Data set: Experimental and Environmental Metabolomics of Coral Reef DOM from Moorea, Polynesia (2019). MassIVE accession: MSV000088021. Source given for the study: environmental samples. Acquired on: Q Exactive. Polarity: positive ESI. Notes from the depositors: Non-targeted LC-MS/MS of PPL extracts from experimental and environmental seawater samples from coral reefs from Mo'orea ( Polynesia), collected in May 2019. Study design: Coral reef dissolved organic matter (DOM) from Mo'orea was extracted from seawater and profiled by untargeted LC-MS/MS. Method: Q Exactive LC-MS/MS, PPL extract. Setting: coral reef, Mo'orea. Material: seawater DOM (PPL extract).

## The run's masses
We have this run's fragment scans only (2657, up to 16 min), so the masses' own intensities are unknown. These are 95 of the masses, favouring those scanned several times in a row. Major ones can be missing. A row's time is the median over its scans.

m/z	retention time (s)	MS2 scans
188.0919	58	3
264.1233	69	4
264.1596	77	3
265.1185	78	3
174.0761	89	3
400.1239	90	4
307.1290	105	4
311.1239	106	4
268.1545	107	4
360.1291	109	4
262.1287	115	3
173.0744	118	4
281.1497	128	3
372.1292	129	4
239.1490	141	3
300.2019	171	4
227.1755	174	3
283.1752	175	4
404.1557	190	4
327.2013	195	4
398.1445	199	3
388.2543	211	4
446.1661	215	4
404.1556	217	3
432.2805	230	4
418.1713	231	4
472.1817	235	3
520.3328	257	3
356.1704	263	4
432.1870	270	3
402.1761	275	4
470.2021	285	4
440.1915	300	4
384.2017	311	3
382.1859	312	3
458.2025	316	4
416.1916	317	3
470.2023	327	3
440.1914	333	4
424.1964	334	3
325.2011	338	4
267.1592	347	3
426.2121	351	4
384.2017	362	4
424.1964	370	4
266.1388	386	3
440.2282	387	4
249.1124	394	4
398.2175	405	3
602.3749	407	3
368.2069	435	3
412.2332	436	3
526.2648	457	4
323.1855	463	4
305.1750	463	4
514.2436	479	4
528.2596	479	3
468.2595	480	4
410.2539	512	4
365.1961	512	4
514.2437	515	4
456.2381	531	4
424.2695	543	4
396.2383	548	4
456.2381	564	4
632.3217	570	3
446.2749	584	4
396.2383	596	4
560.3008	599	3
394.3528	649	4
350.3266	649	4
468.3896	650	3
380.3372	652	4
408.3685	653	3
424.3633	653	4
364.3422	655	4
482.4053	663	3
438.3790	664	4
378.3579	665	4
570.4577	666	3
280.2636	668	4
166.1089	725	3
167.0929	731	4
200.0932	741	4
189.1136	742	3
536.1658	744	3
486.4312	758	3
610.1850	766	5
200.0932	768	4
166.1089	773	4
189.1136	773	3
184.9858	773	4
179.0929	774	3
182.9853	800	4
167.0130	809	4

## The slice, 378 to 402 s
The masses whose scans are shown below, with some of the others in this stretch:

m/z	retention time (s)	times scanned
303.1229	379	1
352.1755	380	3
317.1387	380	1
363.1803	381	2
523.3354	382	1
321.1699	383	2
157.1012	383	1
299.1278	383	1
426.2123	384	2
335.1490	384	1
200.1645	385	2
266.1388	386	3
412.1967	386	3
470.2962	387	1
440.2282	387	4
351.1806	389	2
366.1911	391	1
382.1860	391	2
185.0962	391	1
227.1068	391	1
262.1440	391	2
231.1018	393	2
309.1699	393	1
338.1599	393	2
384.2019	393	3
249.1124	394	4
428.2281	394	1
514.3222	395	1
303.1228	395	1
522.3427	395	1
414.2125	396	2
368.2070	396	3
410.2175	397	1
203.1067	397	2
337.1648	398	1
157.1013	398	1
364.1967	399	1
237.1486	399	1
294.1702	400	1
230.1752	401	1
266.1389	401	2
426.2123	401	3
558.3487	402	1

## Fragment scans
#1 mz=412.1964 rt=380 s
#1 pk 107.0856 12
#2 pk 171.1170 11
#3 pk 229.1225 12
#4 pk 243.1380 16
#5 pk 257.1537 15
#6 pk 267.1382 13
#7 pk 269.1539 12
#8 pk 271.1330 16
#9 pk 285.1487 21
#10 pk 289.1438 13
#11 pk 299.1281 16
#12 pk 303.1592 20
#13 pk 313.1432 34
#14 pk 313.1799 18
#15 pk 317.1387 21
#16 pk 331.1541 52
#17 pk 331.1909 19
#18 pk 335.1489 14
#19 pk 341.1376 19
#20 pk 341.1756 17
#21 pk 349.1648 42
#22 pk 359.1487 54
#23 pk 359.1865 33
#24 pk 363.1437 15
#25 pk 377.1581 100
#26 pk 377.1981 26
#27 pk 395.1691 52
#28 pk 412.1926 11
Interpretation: Likely formula C20H26O8 ([M+NH4]+, ion C20H30NO8+). Estimated probability 0.98.
Fragment ions: 107.0856 C8H11+; 171.1170 C13H15+; 229.1225 C15H17O2+ loss of C5H13NO6; 243.1380 C16H19O2+ loss of C4H11NO6; 257.1537 C17H21O2+ loss of C3H9NO6; 267.1382 C18H19O2+; 269.1539 C18H21O2+; 271.1330 C17H19O3+; 285.1487 C18H21O3+; 289.1438 C17H21O4+ loss of C3H9NO4; 299.1281 C18H19O4+; 303.1592 C18H23O4+ loss of C2H7NO4; 313.1432 C19H21O4+; 317.1387 C18H21O5+; 331.1541 C19H23O5+; 335.1489 C18H23O6+ loss of C2H7NO2; 349.1648 C19H25O6+ loss of CH5NO2; 359.1487 C20H23O6+ loss of 2 H2O + NH3; 363.1437 C19H23O7+; 412.1926 C20H30NO8+ (precursor)

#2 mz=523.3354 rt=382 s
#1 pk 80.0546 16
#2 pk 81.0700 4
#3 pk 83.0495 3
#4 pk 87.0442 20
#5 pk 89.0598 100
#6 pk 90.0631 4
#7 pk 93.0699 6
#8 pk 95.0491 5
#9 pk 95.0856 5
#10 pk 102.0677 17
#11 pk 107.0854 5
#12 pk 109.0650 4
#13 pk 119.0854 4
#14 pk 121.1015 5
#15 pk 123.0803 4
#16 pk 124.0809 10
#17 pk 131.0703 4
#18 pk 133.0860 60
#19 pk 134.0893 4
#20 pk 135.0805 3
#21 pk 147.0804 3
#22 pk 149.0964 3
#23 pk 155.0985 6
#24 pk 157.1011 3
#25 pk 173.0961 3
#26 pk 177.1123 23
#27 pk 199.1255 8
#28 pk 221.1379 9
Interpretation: By mass alone: 133.0860 C6H13O3+, 107.0854 C8H11+, 95.0491 C6H7O+, 93.0699 C7H9+, 89.0598 C4H9O2+, 87.0442 C4H7O2+. Formula candidates: C26H48N2NaO7+ 0.11. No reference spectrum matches.

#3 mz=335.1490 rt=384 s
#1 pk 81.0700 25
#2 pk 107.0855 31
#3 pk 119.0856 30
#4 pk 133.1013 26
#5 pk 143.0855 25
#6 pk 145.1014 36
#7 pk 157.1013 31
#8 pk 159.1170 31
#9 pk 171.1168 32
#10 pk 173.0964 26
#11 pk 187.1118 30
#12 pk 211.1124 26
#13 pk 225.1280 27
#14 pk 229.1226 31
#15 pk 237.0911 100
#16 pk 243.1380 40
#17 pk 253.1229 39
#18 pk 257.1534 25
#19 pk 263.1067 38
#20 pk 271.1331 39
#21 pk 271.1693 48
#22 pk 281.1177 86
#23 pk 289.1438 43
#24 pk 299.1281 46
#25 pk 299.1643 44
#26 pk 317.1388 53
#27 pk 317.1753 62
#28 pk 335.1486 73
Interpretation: Ion formula C18H23O6+; adduct and structure open. Estimated probability 0.99.
Fragment ions: 81.0700 C6H9+; 107.0855 C8H11+; 119.0856 C9H11+; 133.1013 C10H13+; 143.0855 C11H11+ loss of C7H12O6; 145.1014 C11H13+ loss of C7H10O6; 157.1013 C12H13+ loss of C6H10O6; 159.1170 C12H15+ loss of C6H8O6; 171.1168 C13H15+ loss of C5H8O6; 173.0964 C12H13O+ loss of C6H10O5; 187.1118 C13H15O+ loss of C5H8O5; 211.1124 C15H15O+ loss of C3H8O5; 225.1280 C16H17O+ loss of C2H6O5; 229.1226 C15H17O2+ loss of C3H6O4; 237.0911 C16H13O2+; 243.1380 C16H19O2+ loss of C2H4O4; 253.1229 C17H17O2+; 257.1534 C17H21O2+ loss of CH2O4; 263.1067 C18H15O2+; 271.1331 C17H19O3+ loss of CH2O2 + H2O; 281.1177 C18H17O3+ loss of 3 H2O; 289.1438 C17H21O4+ loss of CH2O2; 299.1281 C18H19O4+ loss of 2 H2O; 317.1388 C18H21O5+ loss of H2O; 335.1486 C18H23O6+ (precursor)

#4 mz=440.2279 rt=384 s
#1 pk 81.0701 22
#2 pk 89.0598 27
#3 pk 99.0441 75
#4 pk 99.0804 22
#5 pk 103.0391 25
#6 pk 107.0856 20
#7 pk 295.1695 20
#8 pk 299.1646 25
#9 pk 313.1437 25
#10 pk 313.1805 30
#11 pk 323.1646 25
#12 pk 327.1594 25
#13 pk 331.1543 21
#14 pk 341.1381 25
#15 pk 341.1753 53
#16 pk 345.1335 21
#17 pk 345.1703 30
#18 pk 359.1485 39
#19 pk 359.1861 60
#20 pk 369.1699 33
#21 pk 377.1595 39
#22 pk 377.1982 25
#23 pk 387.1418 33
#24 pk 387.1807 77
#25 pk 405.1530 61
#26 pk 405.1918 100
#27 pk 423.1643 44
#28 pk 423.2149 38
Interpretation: Likely formula C22H30O8 ([M+NH4]+, ion C22H34NO8+). Estimated probability 0.89.
Fragment ions: 81.0701 C6H9+; 89.0598 C4H9O2+; 99.0441 C5H7O2+; 99.0804 C6H11O+; 103.0391 C4H7O3+; 107.0856 C8H11+; 295.1695 C20H23O2+; 299.1646 C19H23O3+; 313.1437 C19H21O4+; 313.1805 C20H25O3+; 323.1646 C21H23O3+; 327.1594 C20H23O4+; 331.1543 C19H23O5+; 341.1381 C20H21O5+; 341.1753 C21H25O4+; 345.1335 C19H21O6+; 345.1703 C20H25O5+; 359.1485 C20H23O6+; 359.1861 C21H27O5+; 369.1699 C22H25O5+; 377.1595 C20H25O7+; 387.1807 C22H27O6+ loss of 2 H2O + NH3; 405.1918 C22H29O7+ loss of H2O + NH3

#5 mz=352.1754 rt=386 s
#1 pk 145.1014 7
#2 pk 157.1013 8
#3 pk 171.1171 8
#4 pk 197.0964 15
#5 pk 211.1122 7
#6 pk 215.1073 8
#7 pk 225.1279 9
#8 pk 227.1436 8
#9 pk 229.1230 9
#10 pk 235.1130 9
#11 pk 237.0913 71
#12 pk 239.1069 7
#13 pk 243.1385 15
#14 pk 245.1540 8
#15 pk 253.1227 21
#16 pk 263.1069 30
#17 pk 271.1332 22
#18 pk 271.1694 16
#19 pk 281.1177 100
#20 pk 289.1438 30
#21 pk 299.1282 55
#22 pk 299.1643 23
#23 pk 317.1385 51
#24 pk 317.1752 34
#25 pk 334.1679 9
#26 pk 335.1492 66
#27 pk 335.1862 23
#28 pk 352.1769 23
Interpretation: Ion formula C18H26NO6+; adduct and structure open. Estimated probability 1.00.
Fragment ions: 145.1014 C11H13+; 157.1013 C12H13+ loss of C6H13NO6; 171.1171 C13H15+ loss of C5H11NO6; 211.1122 C15H15O+; 215.1073 C14H15O2+ loss of C4H11NO4; 225.1279 C16H17O+; 227.1436 C16H19O+ loss of C2H7NO5; 229.1230 C15H17O2+ loss of C3H9NO4; 237.0913 C16H13O2+; 239.1069 C16H15O2+; 243.1385 C16H19O2+ loss of C2H7NO4; 245.1540 C16H21O2+ loss of C2H5NO4; 253.1227 C17H17O2+; 263.1069 C18H15O2+; 271.1332 C17H19O3+; 281.1177 C18H17O3+; 289.1438 C17H21O4+ loss of CH5NO2; 299.1282 C18H19O4+ loss of 2 H2O + NH3; 317.1385 C18H21O5+ loss of H2O + NH3; 335.1492 C18H23O6+ loss of NH3; 352.1769 C18H26NO6+ (precursor)

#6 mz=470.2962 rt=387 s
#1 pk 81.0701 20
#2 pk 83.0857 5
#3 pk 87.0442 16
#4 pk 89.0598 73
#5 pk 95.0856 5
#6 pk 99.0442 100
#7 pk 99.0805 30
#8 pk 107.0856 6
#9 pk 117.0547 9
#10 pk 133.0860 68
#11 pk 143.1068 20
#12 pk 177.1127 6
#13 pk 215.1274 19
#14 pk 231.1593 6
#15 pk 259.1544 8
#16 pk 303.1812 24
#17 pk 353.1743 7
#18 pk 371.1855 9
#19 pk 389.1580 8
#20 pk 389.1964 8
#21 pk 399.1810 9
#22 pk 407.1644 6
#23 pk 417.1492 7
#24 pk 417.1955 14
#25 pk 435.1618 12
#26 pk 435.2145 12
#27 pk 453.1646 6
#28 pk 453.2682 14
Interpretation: Likely formula C21H40O10 ([M+NH4]+, ion C21H44NO10+). Estimated probability 0.91.
Fragment ions: 81.0701 C6H9+; 83.0857 C6H11+; 87.0442 C4H7O2+; 89.0598 C4H9O2+; 95.0856 C7H11+; 99.0442 C5H7O2+; 99.0805 C6H11O+; 107.0856 C8H11+; 117.0547 C5H9O3+; 133.0860 C6H13O3+; 143.1068 C8H15O2+; 177.1127 C8H17O4+; 215.1274 C11H19O4+; 231.1593 C12H23O4+

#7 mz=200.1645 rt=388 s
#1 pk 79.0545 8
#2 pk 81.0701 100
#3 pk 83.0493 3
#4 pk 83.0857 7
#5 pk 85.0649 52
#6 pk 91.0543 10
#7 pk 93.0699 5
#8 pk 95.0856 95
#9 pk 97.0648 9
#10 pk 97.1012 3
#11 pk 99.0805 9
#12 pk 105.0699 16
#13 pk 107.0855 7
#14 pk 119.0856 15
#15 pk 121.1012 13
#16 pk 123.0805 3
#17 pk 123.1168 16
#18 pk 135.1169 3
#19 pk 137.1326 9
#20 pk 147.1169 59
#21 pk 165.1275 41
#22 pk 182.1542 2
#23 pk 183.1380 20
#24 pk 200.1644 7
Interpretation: Ion formula C11H22NO2+; adduct and structure open. Estimated probability 0.96.
Fragment ions: 79.0545 C6H7+; 81.0701 C6H9+ loss of C5H13NO2; 83.0857 C6H11+ loss of C5H11NO2; 85.0649 C5H9O+ loss of C6H13NO; 91.0543 C7H7+; 93.0699 C7H9+; 95.0856 C7H11+ loss of C4H11NO2; 97.0648 C6H9O+ loss of C5H13NO; 99.0805 C6H11O+ loss of C5H11NO; 105.0699 C8H9+; 107.0855 C8H11+; 119.0856 C9H11+; 121.1012 C9H13+; 123.1168 C9H15+ loss of C2H7NO2; 137.1326 C10H17+ loss of CH5NO2; 147.1169 C11H15+ loss of 2 H2O + NH3; 165.1275 C11H17O+ loss of H2O + NH3; 183.1380 C11H19O2+ loss of NH3; 200.1644 C11H22NO2+ (precursor)

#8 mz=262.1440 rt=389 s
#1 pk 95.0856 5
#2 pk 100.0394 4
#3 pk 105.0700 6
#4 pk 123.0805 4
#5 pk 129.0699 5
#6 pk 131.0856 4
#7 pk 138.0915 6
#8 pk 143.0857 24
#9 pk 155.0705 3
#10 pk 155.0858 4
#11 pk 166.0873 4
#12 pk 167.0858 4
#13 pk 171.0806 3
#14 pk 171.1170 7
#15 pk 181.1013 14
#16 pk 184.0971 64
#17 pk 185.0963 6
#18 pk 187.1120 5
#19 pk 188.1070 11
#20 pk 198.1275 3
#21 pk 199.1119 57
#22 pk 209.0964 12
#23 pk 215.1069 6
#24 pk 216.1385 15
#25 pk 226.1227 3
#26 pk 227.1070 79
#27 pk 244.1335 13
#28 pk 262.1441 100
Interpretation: Ion formula C15H20NO3+; adduct and structure open. Estimated probability 1.00.
Fragment ions: 95.0856 C7H11+ loss of C8H9NO3; 100.0394 C4H6NO2+ loss of C11H14O; 105.0700 C8H9+ loss of C7H11NO3; 123.0805 C8H11O+ loss of C7H9NO2; 129.0699 C10H9+ loss of C5H11NO3; 131.0856 C10H11+ loss of C5H9NO3; 138.0915 C8H12NO+ loss of C7H8O2; 143.0857 C11H11+ loss of C4H9NO3; 155.0705 C8H11O3+ loss of C7H9N; 155.0858 C12H11+ loss of C3H9NO3; 166.0873 C9H12NO2+ loss of C6H8O; 167.0858 C13H11+; 171.0806 C12H11O+ loss of C3H9NO2; 171.1170 C13H15+ loss of C2H5NO3; 181.1013 C14H13+; 184.0971 C9H14NO3+ loss of C6H6; 185.0963 C13H13O+ loss of C2H7NO2; 187.1120 C13H15O+ loss of C2H5NO2; 188.1070 C12H14NO+ loss of C3H6O2; 198.1275 C14H16N+ loss of CH2O2 + H2O; 199.1119 C14H15O+ loss of CH5NO2; 209.0964 C15H13O+ loss of 2 H2O + NH3; 215.1069 C14H15O2+ loss of CH5NO; 216.1385 C14H18NO+ loss of CH2O2; 226.1227 C15H16NO+ loss of 2 H2O; 227.1070 C15H15O2+ loss of H2O + NH3; 244.1335 C15H18NO2+ loss of H2O; 262.1441 C15H20NO3+ (precursor)

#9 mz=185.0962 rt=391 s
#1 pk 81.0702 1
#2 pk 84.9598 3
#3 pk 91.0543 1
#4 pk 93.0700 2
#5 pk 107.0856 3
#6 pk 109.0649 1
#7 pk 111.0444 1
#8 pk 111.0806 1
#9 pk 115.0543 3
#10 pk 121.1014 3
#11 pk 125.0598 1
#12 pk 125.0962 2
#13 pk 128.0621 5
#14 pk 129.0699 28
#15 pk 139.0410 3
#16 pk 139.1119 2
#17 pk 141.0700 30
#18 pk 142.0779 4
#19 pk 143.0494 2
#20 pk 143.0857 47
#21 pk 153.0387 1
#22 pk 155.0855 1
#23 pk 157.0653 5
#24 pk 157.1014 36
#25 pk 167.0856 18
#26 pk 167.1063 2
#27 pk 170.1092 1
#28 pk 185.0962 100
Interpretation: Ion formula C13H13O+; adduct and structure open. Estimated probability 1.00.
Fragment ions: 115.0543 C9H7+ loss of C4H6O; 128.0621 C10H8+•; 129.0699 C10H9+ loss of C3H4O; 141.0700 C11H9+ loss of C2H4O; 143.0494 C10H7O+ loss of C3H6; 143.0857 C11H11+ loss of C2H2O; 157.0653 C11H9O+ loss of C2H4; 157.1014 C12H13+ loss of CO; 167.0856 C13H11+ loss of H2O; 185.0962 C13H13O+ (precursor)

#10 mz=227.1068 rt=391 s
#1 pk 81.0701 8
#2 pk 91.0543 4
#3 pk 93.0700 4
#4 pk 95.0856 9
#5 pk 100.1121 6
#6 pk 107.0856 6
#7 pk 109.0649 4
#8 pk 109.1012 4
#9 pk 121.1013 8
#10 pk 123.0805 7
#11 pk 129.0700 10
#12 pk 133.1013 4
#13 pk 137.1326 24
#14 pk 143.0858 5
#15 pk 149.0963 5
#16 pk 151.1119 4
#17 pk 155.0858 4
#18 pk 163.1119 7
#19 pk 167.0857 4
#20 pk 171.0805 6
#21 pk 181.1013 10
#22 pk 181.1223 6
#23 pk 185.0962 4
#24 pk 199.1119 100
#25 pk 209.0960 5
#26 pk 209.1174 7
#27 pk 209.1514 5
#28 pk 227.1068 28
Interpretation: Ion formula C15H15O2+; adduct and structure open. Estimated probability 1.00.
Fragment ions: 81.0701 C6H9+ loss of C9H6O2; 93.0700 C7H9+ loss of C8H6O2; 95.0856 C7H11+ loss of C8H4O2; 107.0856 C8H11+ loss of C7H4O2; 123.0805 C8H11O+ loss of C7H4O; 129.0700 C10H9+ loss of C5H6O2; 143.0858 C11H11+ loss of C4H4O2; 171.0805 C12H11O+ loss of C3H4O; 181.1013 C14H13+ loss of CH2O2; 185.0962 C13H13O+ loss of C2H2O; 199.1119 C14H15O+ loss of CO; 209.0960 C15H13O+ loss of H2O; 227.1068 C15H15O2+ (precursor)

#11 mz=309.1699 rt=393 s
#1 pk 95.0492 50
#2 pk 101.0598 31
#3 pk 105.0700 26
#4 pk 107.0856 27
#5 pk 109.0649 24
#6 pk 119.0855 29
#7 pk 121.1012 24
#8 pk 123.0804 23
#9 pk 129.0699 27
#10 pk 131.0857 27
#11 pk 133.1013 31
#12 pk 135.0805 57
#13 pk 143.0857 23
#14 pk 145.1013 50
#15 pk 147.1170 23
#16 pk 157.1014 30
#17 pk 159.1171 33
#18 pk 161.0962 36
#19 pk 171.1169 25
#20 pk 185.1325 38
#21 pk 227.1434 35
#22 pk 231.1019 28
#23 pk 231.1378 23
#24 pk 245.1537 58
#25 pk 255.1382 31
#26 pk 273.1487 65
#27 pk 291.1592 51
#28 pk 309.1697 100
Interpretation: Likely formula C17H24O5 ([M+H]+, ion C17H25O5+). Estimated probability 0.89.
Fragment ions: 95.0492 C6H7O+; 101.0598 C5H9O2+; 105.0700 C8H9+; 107.0856 C8H11+; 109.0649 C7H9O+; 119.0855 C9H11+ loss of C8H14O5; 121.1012 C9H13+ loss of C8H12O5; 123.0804 C8H11O+ loss of C9H14O4; 129.0699 C10H9+ loss of C7H16O5; 131.0857 C10H11+ loss of C7H14O5; 133.1013 C10H13+ loss of C7H12O5; 135.0805 C9H11O+ loss of C8H14O4; 143.0857 C11H11+ loss of C6H14O5; 145.1013 C11H13+ loss of C6H12O5; 147.1170 C11H15+ loss of C6H10O5; 157.1014 C12H13+ loss of C5H12O5; 159.1171 C12H15+ loss of C5H10O5; 161.0962 C11H13O+ loss of C6H12O4; 171.1169 C13H15+ loss of C4H10O5; 185.1325 C14H17+ loss of C3H8O5; 227.1434 C16H19O+; 231.1019 C14H15O3+; 231.1378 C15H19O2+ loss of C2H6O3; 245.1537 C16H21O2+ loss of CH2O2 + H2O; 255.1382 C17H19O2+ loss of 3 H2O; 273.1487 C17H21O3+ loss of 2 H2O; 291.1592 C17H23O4+ loss of H2O; 309.1697 C17H25O5+ (precursor)

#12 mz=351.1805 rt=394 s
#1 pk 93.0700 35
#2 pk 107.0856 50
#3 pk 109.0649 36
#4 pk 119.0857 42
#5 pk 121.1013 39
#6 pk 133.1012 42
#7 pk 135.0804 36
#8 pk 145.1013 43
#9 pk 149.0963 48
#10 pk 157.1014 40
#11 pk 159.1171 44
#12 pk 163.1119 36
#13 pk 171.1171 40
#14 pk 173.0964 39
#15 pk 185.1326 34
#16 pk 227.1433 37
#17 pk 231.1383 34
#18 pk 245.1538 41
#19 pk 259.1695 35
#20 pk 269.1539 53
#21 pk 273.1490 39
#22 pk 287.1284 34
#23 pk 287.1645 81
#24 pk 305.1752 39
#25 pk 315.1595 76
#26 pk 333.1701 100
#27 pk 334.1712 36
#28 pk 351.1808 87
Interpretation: Ion formula C19H27O6+; adduct and structure open. Estimated probability 1.00.
Fragment ions: 93.0700 C7H9+; 107.0856 C8H11+; 109.0649 C7H9O+; 119.0857 C9H11+; 121.1013 C9H13+; 133.1012 C10H13+; 135.0804 C9H11O+; 145.1013 C11H13+; 149.0963 C10H13O+; 157.1014 C12H13+ loss of C7H14O6; 159.1171 C12H15+ loss of C7H12O6; 163.1119 C11H15O+ loss of C8H12O5; 171.1171 C13H15+ loss of C6H12O6; 173.0964 C12H13O+ loss of C7H14O5; 185.1326 C14H17+ loss of C5H10O6; 227.1433 C16H19O+ loss of C3H8O5; 231.1383 C15H19O2+ loss of C4H8O4; 245.1538 C16H21O2+ loss of C3H6O4; 259.1695 C17H23O2+ loss of C2H4O4; 269.1539 C18H21O2+; 273.1490 C17H21O3+ loss of C2H6O3; 287.1284 C17H19O4+; 287.1645 C18H23O3+ loss of CH2O2 + H2O; 305.1752 C18H25O4+ loss of CH2O2; 315.1595 C19H23O4+ loss of 2 H2O; 333.1701 C19H25O5+ loss of H2O; 351.1808 C19H27O6+ (precursor)

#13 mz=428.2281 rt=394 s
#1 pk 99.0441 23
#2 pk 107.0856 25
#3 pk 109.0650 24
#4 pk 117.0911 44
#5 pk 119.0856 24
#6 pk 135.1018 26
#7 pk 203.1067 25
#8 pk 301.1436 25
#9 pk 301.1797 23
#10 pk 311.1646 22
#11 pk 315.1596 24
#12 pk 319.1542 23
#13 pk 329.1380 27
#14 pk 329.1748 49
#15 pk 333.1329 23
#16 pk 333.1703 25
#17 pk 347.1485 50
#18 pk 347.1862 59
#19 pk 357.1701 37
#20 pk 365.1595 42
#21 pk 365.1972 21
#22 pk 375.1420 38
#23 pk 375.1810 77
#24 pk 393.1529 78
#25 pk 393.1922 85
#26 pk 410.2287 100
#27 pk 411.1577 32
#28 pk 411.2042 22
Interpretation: Likely formula C21H30O8 ([M+NH4]+, ion C21H34NO8+). Estimated probability 0.92.
Fragment ions: 99.0441 C5H7O2+; 107.0856 C8H11+; 109.0650 C7H9O+; 117.0911 C6H13O2+; 119.0856 C9H11+; 135.1018 C6H15O3+; 203.1067 C13H15O2+; 301.1436 C18H21O4+; 301.1797 C19H25O3+; 311.1646 C20H23O3+; 315.1596 C19H23O4+; 319.1542 C18H23O5+; 329.1380 C19H21O5+; 329.1748 C20H25O4+; 333.1329 C18H21O6+; 333.1703 C19H25O5+; 347.1485 C19H23O6+; 347.1862 C20H27O5+; 357.1701 C21H25O5+; 365.1595 C19H25O7+; 365.1972 C20H29O6+ loss of CH5NO2; 375.1810 C21H27O6+ loss of 2 H2O + NH3; 393.1922 C21H29O7+ loss of H2O + NH3

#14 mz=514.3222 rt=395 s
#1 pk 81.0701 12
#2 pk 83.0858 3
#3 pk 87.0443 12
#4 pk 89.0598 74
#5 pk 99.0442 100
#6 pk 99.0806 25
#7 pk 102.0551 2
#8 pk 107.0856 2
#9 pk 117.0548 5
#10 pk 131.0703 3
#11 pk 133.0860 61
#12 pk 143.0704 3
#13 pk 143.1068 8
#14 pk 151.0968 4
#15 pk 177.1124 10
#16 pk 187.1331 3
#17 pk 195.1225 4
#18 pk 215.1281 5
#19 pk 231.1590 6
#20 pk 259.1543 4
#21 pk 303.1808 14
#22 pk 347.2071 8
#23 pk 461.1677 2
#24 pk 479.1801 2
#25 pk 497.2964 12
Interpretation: Likely formula C23H44O11 ([M+NH4]+, ion C23H48NO11+). Estimated probability 0.96.
Fragment ions: 81.0701 C6H9+; 87.0443 C4H7O2+; 89.0598 C4H9O2+; 99.0442 C5H7O2+; 99.0806 C6H11O+; 117.0548 C5H9O3+; 133.0860 C6H13O3+; 143.1068 C8H15O2+; 151.0968 C6H15O4+; 177.1124 C8H17O4+; 215.1281 C11H19O4+; 231.1590 C12H23O4+; 259.1543 C13H23O5+; 497.2964 C23H45O11+ loss of NH3

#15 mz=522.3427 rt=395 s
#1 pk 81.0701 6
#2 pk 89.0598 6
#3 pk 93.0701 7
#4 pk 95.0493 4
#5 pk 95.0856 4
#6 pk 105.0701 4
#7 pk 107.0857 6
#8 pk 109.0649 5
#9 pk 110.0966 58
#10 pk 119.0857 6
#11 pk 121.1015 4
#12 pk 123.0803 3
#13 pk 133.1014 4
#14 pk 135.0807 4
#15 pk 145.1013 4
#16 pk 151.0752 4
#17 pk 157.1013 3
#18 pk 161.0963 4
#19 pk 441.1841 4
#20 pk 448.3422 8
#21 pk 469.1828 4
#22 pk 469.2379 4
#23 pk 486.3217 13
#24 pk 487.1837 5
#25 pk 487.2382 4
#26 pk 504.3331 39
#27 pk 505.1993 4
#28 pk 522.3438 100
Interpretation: Ion formula C29H48NO7+; adduct and structure open. Estimated probability 1.00.
Fragment ions: 81.0701 C6H9+; 93.0701 C7H9+; 95.0493 C6H7O+; 95.0856 C7H11+; 105.0701 C8H9+; 107.0857 C8H11+; 109.0649 C7H9O+; 110.0966 C7H12N+; 119.0857 C9H11+; 121.1015 C9H13+; 123.0803 C8H11O+; 133.1014 C10H13+; 135.0807 C9H11O+; 145.1013 C11H13+; 151.0752 C9H11O2+; 157.1013 C12H13+; 161.0963 C11H13O+; 448.3422 C27H46NO4+ loss of C2H2O3; 486.3217 C29H44NO5+ loss of 2 H2O; 504.3331 C29H46NO6+ loss of H2O; 522.3438 C29H48NO7+ (precursor)

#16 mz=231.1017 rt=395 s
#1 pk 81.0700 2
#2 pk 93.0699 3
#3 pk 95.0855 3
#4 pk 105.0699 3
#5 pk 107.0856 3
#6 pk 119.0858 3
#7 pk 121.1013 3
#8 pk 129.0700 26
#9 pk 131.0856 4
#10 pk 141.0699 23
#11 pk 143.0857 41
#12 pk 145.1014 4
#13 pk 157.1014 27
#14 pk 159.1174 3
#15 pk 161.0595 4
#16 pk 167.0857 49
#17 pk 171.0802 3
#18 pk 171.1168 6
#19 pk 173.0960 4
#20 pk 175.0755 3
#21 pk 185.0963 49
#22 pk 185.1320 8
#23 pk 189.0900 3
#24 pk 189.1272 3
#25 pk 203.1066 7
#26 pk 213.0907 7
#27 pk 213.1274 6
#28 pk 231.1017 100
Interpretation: Ion formula C14H15O3+; adduct and structure open. Estimated probability 1.00.
Fragment ions: 81.0700 C6H9+ loss of C8H6O3; 93.0699 C7H9+ loss of C7H6O3; 95.0855 C7H11+ loss of C7H4O3; 105.0699 C8H9+ loss of C6H6O3; 107.0856 C8H11+ loss of C6H4O3; 119.0858 C9H11+ loss of C5H4O3; 129.0700 C10H9+ loss of C4H6O3; 131.0856 C10H11+ loss of C4H4O3; 141.0699 C11H9+ loss of C3H6O3; 143.0857 C11H11+ loss of C3H4O3; 145.1014 C11H13+ loss of C3H2O3; 157.1014 C12H13+ loss of C2H2O3; 159.1174 C12H15+ loss of C2O3; 161.0595 C10H9O2+ loss of C4H6O; 167.0857 C13H11+ loss of CH2O2 + H2O; 171.0802 C12H11O+ loss of C2H4O2; 173.0960 C12H13O+ loss of C2H2O2; 175.0755 C11H11O2+ loss of C3H4O; 185.0963 C13H13O+ loss of CH2O2; 203.1066 C13H15O2+ loss of CO; 213.0907 C14H13O2+ loss of H2O; 231.1017 C14H15O3+ (precursor)

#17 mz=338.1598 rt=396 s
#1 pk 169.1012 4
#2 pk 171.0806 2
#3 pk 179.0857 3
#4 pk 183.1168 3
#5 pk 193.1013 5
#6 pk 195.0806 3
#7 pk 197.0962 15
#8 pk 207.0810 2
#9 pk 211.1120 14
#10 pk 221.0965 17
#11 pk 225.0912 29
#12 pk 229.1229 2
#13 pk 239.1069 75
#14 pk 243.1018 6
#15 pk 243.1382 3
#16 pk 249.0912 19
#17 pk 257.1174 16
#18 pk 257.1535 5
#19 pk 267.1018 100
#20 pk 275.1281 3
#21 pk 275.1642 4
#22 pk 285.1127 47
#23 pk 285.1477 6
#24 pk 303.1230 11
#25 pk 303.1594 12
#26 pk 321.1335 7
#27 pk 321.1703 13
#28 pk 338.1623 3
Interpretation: Likely formula C17H20O6 ([M+NH4]+, ion C17H24NO6+). Estimated probability 0.98.
Fragment ions: 169.1012 C13H13+ loss of C4H11NO6; 193.1013 C15H13+; 197.0962 C14H13O+; 211.1120 C15H15O+; 221.0965 C16H13O+; 225.0912 C15H13O2+; 239.1069 C16H15O2+; 243.1018 C15H15O3+; 249.0912 C17H13O2+; 257.1174 C16H17O3+; 267.1018 C17H15O3+; 285.1127 C17H17O4+ loss of 2 H2O + NH3; 303.1230 C17H19O5+ loss of H2O + NH3; 321.1335 C17H21O6+ loss of NH3; 338.1623 C17H24NO6+ (precursor)

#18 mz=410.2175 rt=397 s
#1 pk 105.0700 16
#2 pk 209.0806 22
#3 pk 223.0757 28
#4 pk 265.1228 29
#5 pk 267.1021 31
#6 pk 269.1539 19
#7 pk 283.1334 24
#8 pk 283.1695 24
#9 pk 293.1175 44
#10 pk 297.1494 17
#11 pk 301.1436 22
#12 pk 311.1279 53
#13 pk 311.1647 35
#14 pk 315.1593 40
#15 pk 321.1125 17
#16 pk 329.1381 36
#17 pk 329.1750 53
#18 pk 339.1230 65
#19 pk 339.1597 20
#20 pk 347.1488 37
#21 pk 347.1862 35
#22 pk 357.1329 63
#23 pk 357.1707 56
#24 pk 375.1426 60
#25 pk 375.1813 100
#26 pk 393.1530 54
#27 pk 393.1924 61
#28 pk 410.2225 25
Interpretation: Likely formula C21H28O7 ([M+NH4]+, ion C21H32NO7+). Estimated probability 0.98.
Fragment ions: 105.0700 C8H9+; 209.0806 C11H13O4+; 223.0757 C15H11O2+; 265.1228 C18H17O2+; 269.1539 C18H21O2+; 283.1334 C18H19O3+; 283.1695 C19H23O2+; 293.1175 C19H17O3+; 297.1494 C19H21O3+; 301.1436 C18H21O4+; 311.1279 C19H19O4+; 311.1647 C20H23O3+; 315.1593 C19H23O4+; 329.1381 C19H21O5+; 329.1750 C20H25O4+; 339.1597 C21H23O4+; 347.1488 C19H23O6+; 347.1862 C20H27O5+ loss of CH5NO2; 357.1707 C21H25O5+ loss of 2 H2O + NH3; 375.1813 C21H27O6+ loss of H2O + NH3; 410.2225 C21H32NO7+ (precursor)

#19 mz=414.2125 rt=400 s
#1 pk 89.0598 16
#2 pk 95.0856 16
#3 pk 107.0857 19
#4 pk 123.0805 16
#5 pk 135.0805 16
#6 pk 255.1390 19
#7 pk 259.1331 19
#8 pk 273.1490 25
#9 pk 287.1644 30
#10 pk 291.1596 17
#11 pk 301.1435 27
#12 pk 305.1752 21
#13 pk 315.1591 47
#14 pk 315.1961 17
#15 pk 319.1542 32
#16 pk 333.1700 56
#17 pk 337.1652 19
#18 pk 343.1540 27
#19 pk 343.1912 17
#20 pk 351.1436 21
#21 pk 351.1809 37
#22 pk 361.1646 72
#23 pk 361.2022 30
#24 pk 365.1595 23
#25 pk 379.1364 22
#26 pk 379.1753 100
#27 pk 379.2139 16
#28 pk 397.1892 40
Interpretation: Likely formula C20H28O8 ([M+NH4]+, ion C20H32NO8+). Estimated probability 0.92.
Fragment ions: 89.0598 C4H9O2+; 95.0856 C7H11+; 107.0857 C8H11+; 123.0805 C8H11O+; 135.0805 C9H11O+; 255.1390 C17H19O2+; 273.1490 C17H21O3+; 287.1644 C18H23O3+; 291.1596 C17H23O4+ loss of C3H9NO4; 301.1435 C18H21O4+; 305.1752 C18H25O4+ loss of C2H7NO4; 315.1591 C19H23O4+; 319.1542 C18H23O5+; 333.1700 C19H25O5+; 337.1652 C18H25O6+ loss of C2H7NO2; 343.1540 C20H23O5+; 351.1436 C18H23O7+; 351.1809 C19H27O6+ loss of CH5NO2; 361.1646 C20H25O6+ loss of 2 H2O + NH3; 365.1595 C19H25O7+; 379.1753 C20H27O7+ loss of H2O + NH3

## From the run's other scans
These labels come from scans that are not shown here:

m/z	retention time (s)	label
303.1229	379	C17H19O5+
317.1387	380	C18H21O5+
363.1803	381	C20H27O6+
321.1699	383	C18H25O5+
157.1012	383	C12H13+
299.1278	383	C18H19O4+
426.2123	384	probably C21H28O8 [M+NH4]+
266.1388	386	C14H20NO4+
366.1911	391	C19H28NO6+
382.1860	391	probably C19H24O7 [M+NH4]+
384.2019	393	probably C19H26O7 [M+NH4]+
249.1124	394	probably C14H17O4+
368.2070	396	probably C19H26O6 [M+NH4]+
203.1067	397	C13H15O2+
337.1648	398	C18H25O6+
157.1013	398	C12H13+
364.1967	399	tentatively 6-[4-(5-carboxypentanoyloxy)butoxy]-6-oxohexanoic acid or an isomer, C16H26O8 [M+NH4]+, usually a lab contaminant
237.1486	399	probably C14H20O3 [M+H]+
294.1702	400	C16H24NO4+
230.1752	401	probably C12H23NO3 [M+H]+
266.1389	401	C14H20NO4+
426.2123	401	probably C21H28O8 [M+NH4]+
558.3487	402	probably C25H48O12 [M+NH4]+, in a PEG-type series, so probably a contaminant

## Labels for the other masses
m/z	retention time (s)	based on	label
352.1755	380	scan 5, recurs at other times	C18H26NO6+ (perhaps background, or a peak's tail)
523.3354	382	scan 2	not assigned
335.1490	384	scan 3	C18H23O6+
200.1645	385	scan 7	C11H22NO2+
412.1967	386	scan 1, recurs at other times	probably C20H26O8 [M+NH4]+ (perhaps background, or a peak's tail)
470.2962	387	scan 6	probably C21H40O10 [M+NH4]+, in a PEG-type series, so probably a contaminant
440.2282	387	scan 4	probably C22H30O8 [M+NH4]+
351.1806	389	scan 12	C19H27O6+
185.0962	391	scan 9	C13H13O+
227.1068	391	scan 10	C15H15O2+
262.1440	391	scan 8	C15H20NO3+
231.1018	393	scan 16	C14H15O3+
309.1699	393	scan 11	probably C17H24O5 [M+H]+
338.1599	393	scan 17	probably C17H20O6 [M+NH4]+
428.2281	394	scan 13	probably C21H30O8 [M+NH4]+
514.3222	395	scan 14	probably C23H44O11 [M+NH4]+, in a PEG-type series, so probably a contaminant
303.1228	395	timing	probably [M+H-H2O]+ of the molecule that gives 338.1599 (C17H20O6)
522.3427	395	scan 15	C29H48NO7+
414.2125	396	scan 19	probably C20H28O8 [M+NH4]+
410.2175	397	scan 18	probably C21H28O7 [M+NH4]+

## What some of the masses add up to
- At 393 s, 2 masses probably come from one molecule, C17H20O6: 338.1599 [M+NH4]+ and 303.1228 [M+H-H2O]+.